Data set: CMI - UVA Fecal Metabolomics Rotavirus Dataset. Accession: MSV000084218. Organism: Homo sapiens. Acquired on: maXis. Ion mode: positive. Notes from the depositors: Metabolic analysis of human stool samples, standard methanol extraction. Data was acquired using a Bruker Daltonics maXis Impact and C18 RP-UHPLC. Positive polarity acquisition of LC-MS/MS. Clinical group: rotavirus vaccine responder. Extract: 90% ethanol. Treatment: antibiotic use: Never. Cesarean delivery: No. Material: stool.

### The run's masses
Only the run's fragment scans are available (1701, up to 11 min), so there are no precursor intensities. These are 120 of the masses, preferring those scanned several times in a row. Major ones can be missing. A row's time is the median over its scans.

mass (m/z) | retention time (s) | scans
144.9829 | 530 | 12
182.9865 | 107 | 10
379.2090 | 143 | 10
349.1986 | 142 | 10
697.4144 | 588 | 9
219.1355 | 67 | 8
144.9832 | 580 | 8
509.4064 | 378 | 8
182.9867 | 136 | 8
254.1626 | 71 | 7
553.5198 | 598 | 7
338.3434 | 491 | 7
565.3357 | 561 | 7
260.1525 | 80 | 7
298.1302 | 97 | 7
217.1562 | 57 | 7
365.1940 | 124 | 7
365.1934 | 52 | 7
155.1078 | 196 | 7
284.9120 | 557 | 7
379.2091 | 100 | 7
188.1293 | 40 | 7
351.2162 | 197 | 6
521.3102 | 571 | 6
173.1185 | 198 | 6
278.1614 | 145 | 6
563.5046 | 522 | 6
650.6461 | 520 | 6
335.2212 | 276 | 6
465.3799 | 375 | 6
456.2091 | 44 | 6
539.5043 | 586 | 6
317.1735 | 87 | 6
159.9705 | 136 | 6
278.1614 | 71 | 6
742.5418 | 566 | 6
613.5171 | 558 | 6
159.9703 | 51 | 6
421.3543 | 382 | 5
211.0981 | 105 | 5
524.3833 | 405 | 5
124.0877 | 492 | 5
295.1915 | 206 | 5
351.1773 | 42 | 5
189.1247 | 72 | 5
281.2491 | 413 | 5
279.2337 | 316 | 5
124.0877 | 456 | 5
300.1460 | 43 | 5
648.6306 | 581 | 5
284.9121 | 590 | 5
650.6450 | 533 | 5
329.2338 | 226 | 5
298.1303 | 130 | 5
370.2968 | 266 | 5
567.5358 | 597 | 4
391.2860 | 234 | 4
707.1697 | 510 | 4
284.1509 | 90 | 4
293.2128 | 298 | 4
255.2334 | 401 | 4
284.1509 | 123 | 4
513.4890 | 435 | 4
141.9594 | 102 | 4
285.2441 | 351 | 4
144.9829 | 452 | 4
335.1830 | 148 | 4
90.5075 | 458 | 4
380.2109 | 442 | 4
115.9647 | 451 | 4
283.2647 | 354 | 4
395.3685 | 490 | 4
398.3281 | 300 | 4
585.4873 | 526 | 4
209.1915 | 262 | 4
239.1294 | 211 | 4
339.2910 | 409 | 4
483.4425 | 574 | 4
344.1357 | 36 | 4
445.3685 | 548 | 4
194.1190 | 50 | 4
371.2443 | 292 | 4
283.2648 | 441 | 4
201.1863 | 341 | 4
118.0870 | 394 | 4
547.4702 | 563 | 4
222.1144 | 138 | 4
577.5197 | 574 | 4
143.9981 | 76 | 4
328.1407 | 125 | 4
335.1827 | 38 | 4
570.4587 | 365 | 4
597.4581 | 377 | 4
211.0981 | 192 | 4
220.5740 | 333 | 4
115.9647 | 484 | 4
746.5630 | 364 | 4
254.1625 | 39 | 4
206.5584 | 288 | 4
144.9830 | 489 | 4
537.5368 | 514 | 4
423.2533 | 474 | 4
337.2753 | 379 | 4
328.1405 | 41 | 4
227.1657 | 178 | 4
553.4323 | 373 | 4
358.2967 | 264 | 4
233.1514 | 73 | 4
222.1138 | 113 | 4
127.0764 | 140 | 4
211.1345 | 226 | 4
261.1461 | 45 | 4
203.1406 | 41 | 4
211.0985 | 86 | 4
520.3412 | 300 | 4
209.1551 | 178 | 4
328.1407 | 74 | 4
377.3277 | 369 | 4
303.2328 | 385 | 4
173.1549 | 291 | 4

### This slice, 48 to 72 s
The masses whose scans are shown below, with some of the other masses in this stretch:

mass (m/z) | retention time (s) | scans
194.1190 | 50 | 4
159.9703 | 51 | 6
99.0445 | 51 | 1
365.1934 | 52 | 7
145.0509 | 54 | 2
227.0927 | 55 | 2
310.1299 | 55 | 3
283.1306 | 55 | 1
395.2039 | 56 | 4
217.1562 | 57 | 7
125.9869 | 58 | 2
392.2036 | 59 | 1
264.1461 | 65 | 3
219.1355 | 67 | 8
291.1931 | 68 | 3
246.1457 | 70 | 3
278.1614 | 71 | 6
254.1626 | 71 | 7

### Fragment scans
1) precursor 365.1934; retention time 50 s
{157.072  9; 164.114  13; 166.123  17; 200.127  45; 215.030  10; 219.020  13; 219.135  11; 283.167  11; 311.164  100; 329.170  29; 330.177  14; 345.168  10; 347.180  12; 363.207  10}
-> Ion formula probably C15H29N2O8+. This scan alone may not settle the call.

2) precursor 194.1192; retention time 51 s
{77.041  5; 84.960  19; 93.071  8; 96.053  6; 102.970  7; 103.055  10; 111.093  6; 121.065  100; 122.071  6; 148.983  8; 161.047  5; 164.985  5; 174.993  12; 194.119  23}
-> Ion formula C11H16NO2+; adduct and structure open. Estimated probability 0.96.
Peak assignments: 194.119 precursor; 121.065 C8H9O+ (C3H7NO lost); 103.055 C8H7+ (C3H9NO2 lost); 93.071 C7H9+ (C4H7NO2 lost)

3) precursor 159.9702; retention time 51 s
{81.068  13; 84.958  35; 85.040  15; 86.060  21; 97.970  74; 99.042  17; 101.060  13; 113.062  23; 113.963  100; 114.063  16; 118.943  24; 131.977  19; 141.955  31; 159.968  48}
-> Ion formula probably C4H2NO4S+. This scan alone may not settle the call. Some main peaks are unassigned, so the spectrum may be mixed.

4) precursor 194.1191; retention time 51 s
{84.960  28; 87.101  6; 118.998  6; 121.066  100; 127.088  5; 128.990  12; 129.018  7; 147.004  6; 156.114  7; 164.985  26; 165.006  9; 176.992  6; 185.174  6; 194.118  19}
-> Ion formula probably C11H16NO2+. Estimated probability 0.89.
Peak assignments: 194.118 precursor; 121.066 C8H9O+ (C3H7NO lost)

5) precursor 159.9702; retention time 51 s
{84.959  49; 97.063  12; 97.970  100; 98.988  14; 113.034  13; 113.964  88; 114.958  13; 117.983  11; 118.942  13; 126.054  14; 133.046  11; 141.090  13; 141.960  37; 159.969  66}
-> Reads as inorganic or metal-containing ion. Estimated probability 0.65.

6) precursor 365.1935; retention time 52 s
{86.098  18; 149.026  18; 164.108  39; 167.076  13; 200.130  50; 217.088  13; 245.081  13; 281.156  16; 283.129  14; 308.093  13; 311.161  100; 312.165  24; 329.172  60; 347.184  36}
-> Ion formula probably C15H29N2O8+. Estimated probability 0.77.
Peak assignments: 347.184 C15H27N2O7+ (H2O lost); 329.172 C15H25N2O6+ (2 H2O lost); 311.161 C15H23N2O5+ (3 H2O lost); 200.130 C10H18NO3+ (C5H11NO5 lost); 164.108 C10H14NO+; 86.098 C5H12N+

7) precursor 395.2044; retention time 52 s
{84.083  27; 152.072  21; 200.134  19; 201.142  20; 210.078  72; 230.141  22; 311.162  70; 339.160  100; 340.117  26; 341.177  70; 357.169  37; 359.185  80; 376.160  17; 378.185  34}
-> Precursor loses 2 H2O to 359.185. Small ions: 152.072 C8H10NO2+.

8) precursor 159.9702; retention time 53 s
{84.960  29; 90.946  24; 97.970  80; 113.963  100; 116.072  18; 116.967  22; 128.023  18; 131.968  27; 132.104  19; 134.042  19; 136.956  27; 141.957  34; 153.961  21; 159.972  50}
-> Reads as inorganic or metal-containing ion. Estimated probability 0.65.

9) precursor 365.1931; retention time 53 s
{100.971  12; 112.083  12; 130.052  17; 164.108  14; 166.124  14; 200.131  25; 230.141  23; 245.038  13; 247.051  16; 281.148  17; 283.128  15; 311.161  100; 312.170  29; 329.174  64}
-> Ion formula probably C15H29N2O8+. This scan alone may not settle the call. Estimated probability 0.89.
Peak assignments: 312.170 C15H24N2O5+•; 311.161 C15H23N2O5+ (3 H2O lost); 230.141 C11H20NO4+ (C4H9NO4 lost); 200.131 C13H16N2+•; 166.124 C10H16NO+ (C5H13NO7 lost); 164.108 C10H14NO+

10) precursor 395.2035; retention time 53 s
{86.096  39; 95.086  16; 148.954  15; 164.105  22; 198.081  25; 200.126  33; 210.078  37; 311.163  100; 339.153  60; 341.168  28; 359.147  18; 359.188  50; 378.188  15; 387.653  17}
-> Small ions: 95.086 C7H11+.

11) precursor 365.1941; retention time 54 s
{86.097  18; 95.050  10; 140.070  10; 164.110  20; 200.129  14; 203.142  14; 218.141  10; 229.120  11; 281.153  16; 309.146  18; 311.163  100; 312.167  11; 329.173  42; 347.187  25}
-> Ion formula probably C15H29N2O8+. This scan alone may not settle the call. Estimated probability 0.89.
Peak assignments: 329.173 C15H25N2O6+ (2 H2O lost); 311.163 C15H23N2O5+ (3 H2O lost); 229.120 C10H17N2O4+ (C5H12O4 lost); 200.129 C10H18NO3+ (C5H11NO5 lost); 95.050 C6H7O+; 86.097 C5H12N+

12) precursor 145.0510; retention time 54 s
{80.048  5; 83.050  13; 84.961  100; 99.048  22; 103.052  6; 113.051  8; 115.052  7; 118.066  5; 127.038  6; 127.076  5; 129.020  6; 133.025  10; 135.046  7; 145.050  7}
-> Ion formula probably C6H9O4+. Some main peaks are unassigned, so the spectrum may be mixed.

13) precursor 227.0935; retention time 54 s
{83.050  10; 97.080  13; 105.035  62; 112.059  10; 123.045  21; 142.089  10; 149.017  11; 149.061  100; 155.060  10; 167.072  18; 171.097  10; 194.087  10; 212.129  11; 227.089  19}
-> Ion formula C11H15O5+; adduct and structure open. This scan alone may not settle the call.

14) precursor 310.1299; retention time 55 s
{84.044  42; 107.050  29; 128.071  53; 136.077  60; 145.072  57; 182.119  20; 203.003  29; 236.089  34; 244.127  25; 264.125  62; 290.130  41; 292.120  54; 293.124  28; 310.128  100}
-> Precursor loses H2O to 292.120, CH2O2 to 264.125, C8H13NO5 to 107.050. Small ions: 136.077 C8H10NO+, 128.071 C6H10NO2+, 107.050 C7H7O+, 84.044 C4H6NO+.

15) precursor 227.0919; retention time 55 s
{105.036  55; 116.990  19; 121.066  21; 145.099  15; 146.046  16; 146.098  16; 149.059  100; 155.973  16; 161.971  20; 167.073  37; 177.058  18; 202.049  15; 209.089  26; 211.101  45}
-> Ion formula C11H15O5+; adduct and structure open. This scan alone may not settle the call. Some main peaks are unassigned, so the spectrum may be mixed.

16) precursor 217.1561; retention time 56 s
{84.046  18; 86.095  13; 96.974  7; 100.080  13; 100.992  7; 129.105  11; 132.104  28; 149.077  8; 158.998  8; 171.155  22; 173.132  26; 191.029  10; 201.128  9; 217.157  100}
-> Ion formula probably C10H21N2O3+.

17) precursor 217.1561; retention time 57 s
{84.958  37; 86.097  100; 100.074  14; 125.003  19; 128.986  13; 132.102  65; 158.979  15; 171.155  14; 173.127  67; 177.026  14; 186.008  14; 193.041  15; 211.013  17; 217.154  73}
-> Small ions: 86.097 C5H12N+.

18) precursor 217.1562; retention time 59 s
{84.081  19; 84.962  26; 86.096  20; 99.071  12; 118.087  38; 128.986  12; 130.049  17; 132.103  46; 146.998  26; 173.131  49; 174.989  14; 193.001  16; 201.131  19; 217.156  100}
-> Ion formula probably C10H21N2O3+. This scan alone may not settle the call.

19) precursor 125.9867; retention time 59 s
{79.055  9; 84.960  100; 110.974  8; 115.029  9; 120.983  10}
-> Reads as inorganic or metal-containing ion. Estimated probability 0.65.

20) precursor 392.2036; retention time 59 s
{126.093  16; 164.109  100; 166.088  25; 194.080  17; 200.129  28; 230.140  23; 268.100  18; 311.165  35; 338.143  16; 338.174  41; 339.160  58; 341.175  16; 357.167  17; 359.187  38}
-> Precursor loses H2O + NH3 to 357.167. Small ions: 126.093 C7H12NO+.

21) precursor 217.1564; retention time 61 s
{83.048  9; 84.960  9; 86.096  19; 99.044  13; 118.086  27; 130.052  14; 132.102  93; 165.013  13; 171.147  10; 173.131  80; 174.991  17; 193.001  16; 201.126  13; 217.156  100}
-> Ion C10H21N2O3+, likely [M+H]+ of C10H20N2O3; structure open.

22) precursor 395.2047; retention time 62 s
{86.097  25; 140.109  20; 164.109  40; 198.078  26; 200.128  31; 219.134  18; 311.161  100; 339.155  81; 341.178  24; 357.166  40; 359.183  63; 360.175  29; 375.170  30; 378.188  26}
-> Precursor loses 2 H2O to 359.183. Small ions: 86.097 C5H12N+.

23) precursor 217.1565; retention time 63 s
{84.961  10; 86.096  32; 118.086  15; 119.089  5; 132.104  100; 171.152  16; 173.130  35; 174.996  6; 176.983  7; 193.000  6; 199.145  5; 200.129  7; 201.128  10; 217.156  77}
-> Ion C10H21N2O3+, likely [M+H]+ of C10H20N2O3; structure open. This scan alone may not settle the call. Estimated probability 0.76.
Possible structures for C10H20N2O3 [M+H]+ (probability): 4-methyl-2-(propan-2-ylcarbamoylamino)pentanoic acid, CC(C)CC(NC(=O)NC(C)C)C(=O)O 0.05; 3-methyl-2-(propan-2-ylcarbamoylamino)pentanoic acid, CCC(C)C(NC(=O)NC(C)C)C(=O)O 0.05; not listed 0.90
Peak assignments: 217.156 precursor; 200.129 C10H18NO3+ (NH3 lost); 199.145 C10H19N2O2+ (H2O lost); 173.130 C8H17N2O2+ (C2H4O lost); 132.104 C6H14NO2+ (C4H7NO lost); 118.086 C5H12NO2+ (C5H9NO lost)

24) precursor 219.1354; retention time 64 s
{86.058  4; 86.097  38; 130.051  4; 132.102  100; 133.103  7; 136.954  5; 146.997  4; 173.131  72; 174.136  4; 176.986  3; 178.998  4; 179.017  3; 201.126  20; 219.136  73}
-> Ion C9H19N2O4+, likely [M+H]+ of C9H18N2O4; structure open. Estimated probability 0.75. Class: Carboxylic acids and derivatives. This scan alone may not settle the call.
Possible structures for C9H18N2O4 [M+H]+ (probability): Serylleucine, CC(C)CC(NC(=O)C(N)CO)C(=O)O 0.17; CC(C)CC(NC(=O)C(O)CN)C(=O)O 0.15; not listed 0.68
Peak assignments: 219.136 precursor; 132.102 C6H14NO2+ (C3H5NO2 lost); 130.051 C5H8NO3+ (C4H11NO lost); 86.097 C5H12N+ (C4H7NO4 lost)

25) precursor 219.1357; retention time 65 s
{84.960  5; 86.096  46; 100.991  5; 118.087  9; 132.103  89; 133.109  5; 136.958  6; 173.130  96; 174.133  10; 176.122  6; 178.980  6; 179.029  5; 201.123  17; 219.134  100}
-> Ion C9H19N2O4+, likely [M+H]+ of C9H18N2O4; structure open. Estimated probability 0.83. Class: Carboxylic acids and derivatives. This scan alone may not settle the call.
Possible structures for C9H18N2O4 [M+H]+ (probability): Serylleucine, CC(C)CC(NC(=O)C(N)CO)C(=O)O 0.18; CC(C)CC(NC(=O)C(O)CN)C(=O)O 0.17; not listed 0.65
Peak assignments: 219.134 precursor; 173.130 C8H17N2O2+ (CH2O2 lost); 132.103 C6H14NO2+ (C3H5NO2 lost); 118.087 C5H12NO2+ (C4H7NO2 lost); 86.096 C5H12N+ (C4H7NO4 lost)

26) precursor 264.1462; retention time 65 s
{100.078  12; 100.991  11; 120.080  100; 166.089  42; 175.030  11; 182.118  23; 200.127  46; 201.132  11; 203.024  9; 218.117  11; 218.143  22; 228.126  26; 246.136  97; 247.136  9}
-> Ion formula C11H22NO6+; adduct and structure open. This scan alone may not settle the call.

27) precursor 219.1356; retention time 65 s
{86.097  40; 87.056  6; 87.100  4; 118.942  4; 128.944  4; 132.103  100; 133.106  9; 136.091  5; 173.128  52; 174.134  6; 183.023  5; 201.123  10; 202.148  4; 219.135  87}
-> Tentatively Serylleucine, CC(C)CC(NC(=O)C(N)CO)C(=O)O or a related isomer (C9H18N2O4, [M+H]+). Estimated probability 0.54. Class: Carboxylic acids and derivatives. This scan alone may not settle the call.
Possible structures for C9H18N2O4 [M+H]+ (probability): Serylleucine, CC(C)CC(NC(=O)C(N)CO)C(=O)O 0.33; CC(C)CC(NC(=O)C(O)CN)C(=O)O 0.08; not listed 0.59
Peak assignments: 219.135 precursor; 132.103 C6H14NO2+ (C3H5NO2 lost); 87.056 C3H7N2O+ (C6H12O3 lost); 86.097 C5H12N+ (C4H7NO4 lost)

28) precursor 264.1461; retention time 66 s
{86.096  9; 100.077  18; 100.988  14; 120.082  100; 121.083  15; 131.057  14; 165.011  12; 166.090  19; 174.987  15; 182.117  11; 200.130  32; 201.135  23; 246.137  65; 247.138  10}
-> Ion formula C11H22NO6+; adduct and structure open. This scan alone may not settle the call.

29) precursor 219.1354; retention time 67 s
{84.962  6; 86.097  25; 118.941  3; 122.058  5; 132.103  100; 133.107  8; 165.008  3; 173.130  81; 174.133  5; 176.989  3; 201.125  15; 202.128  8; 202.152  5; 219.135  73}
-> Tentatively Serylleucine, CC(C)CC(NC(=O)C(N)CO)C(=O)O or a related isomer (C9H18N2O4, [M+H]+). Estimated probability 0.68. Class: Carboxylic acids and derivatives.
Peak assignments: 219.135 precursor; 201.125 C9H17N2O3+ (H2O lost); 173.130 C8H17N2O2+ (CH2O2 lost); 132.103 C6H14NO2+ (C3H5NO2 lost); 86.097 C5H12N+ (C4H7NO4 lost)

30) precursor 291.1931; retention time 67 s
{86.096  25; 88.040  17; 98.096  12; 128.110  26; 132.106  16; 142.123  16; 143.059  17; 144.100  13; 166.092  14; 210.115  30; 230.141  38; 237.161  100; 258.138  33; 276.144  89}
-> Ion formula C13H27N2O5+; adduct and structure open. This scan alone may not settle the call.

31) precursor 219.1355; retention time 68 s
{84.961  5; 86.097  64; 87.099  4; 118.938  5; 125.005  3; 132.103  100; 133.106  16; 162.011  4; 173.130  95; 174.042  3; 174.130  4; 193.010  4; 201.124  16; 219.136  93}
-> Ion C9H19N2O4+, likely [M+H]+ of C9H18N2O4; structure open. Estimated probability 0.91. Class: Carboxylic acids and derivatives. This scan alone may not settle the call.
Possible structures for C9H18N2O4 [M+H]+ (probability): Serylleucine, CC(C)CC(NC(=O)C(N)CO)C(=O)O 0.18; CC(C)CC(NC(=O)C(O)CN)C(=O)O 0.11; not listed 0.71
Peak assignments: 219.136 precursor; 201.124 C9H17N2O3+ (H2O lost); 173.130 C8H17N2O2+ (CH2O2 lost); 132.103 C6H14NO2+ (C3H5NO2 lost); 86.097 C5H12N+ (C4H7NO4 lost)

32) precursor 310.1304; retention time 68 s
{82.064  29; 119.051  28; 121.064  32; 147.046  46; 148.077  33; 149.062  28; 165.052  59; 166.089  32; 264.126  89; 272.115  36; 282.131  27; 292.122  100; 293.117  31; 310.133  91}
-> Precursor loses CH2O2 to 264.126, C6H10O5 to 148.077.

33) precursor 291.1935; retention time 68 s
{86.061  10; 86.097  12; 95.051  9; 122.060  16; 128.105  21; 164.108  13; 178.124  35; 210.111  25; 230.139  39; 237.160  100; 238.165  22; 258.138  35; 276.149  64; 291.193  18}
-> Ion formula probably C13H27N2O5+. This scan alone may not settle the call.

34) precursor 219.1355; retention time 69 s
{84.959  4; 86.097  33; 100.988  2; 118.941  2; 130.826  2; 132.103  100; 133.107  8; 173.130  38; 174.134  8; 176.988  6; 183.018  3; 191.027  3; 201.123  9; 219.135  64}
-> Ion C9H19N2O4+, likely [M+H]+ of C9H18N2O4; structure open. Estimated probability 0.80. Class: Carboxylic acids and derivatives. This scan alone may not settle the call.
Possible structures for C9H18N2O4 [M+H]+ (probability): Serylleucine, CC(C)CC(NC(=O)C(N)CO)C(=O)O 0.18; CC(C)CC(NC(=O)C(O)CN)C(=O)O 0.07; not listed 0.75
Peak assignments: 219.135 precursor; 173.130 C8H17N2O2+ (CH2O2 lost); 132.103 C6H14NO2+ (C3H5NO2 lost); 86.097 C5H12N+ (C4H7NO4 lost)

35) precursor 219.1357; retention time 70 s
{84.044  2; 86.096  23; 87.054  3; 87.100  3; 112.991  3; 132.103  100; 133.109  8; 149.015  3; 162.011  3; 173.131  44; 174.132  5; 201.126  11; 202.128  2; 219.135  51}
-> Tentatively Serylleucine, CC(C)CC(NC(=O)C(N)CO)C(=O)O or a related isomer (C9H18N2O4, [M+H]+). Estimated probability 0.54. Class: Carboxylic acids and derivatives. This scan alone may not settle the call.
Possible structures for C9H18N2O4 [M+H]+ (probability): Serylleucine, CC(C)CC(NC(=O)C(N)CO)C(=O)O 0.39; CC(C)CC(NC(=O)C(O)CN)C(=O)O 0.04; not listed 0.57
Peak assignments: 219.135 precursor; 132.103 C6H14NO2+ (C3H5NO2 lost); 86.096 C5H12N+ (C4H7NO4 lost)

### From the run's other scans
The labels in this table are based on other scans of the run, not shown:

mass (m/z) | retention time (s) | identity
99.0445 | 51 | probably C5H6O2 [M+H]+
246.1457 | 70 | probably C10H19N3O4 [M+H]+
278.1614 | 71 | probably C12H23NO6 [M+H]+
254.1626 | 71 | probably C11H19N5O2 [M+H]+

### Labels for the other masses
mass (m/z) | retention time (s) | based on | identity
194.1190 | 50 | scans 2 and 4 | C11H16NO2+
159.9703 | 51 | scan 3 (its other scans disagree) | tentatively C4H2NO4S+ (the spectrum may be mixed)
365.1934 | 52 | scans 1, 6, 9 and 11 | tentatively C15H29N2O8+
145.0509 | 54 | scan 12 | tentatively C6H9O4+ (the spectrum may be mixed)
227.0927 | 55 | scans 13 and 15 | probably C11H15O5+
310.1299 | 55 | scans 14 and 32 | not assigned
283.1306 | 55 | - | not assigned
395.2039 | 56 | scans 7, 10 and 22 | not assigned
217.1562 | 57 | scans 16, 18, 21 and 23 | probably C10H20N2O3 [M+H]+
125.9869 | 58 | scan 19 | probably an inorganic or metal-containing ion
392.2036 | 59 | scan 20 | not assigned
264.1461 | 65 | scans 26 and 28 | probably C11H22NO6+
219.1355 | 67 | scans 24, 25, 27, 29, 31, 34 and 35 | tentatively Serylleucine or an isomer, C9H18N2O4 [M+H]+
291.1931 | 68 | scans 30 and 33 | probably C13H27N2O5+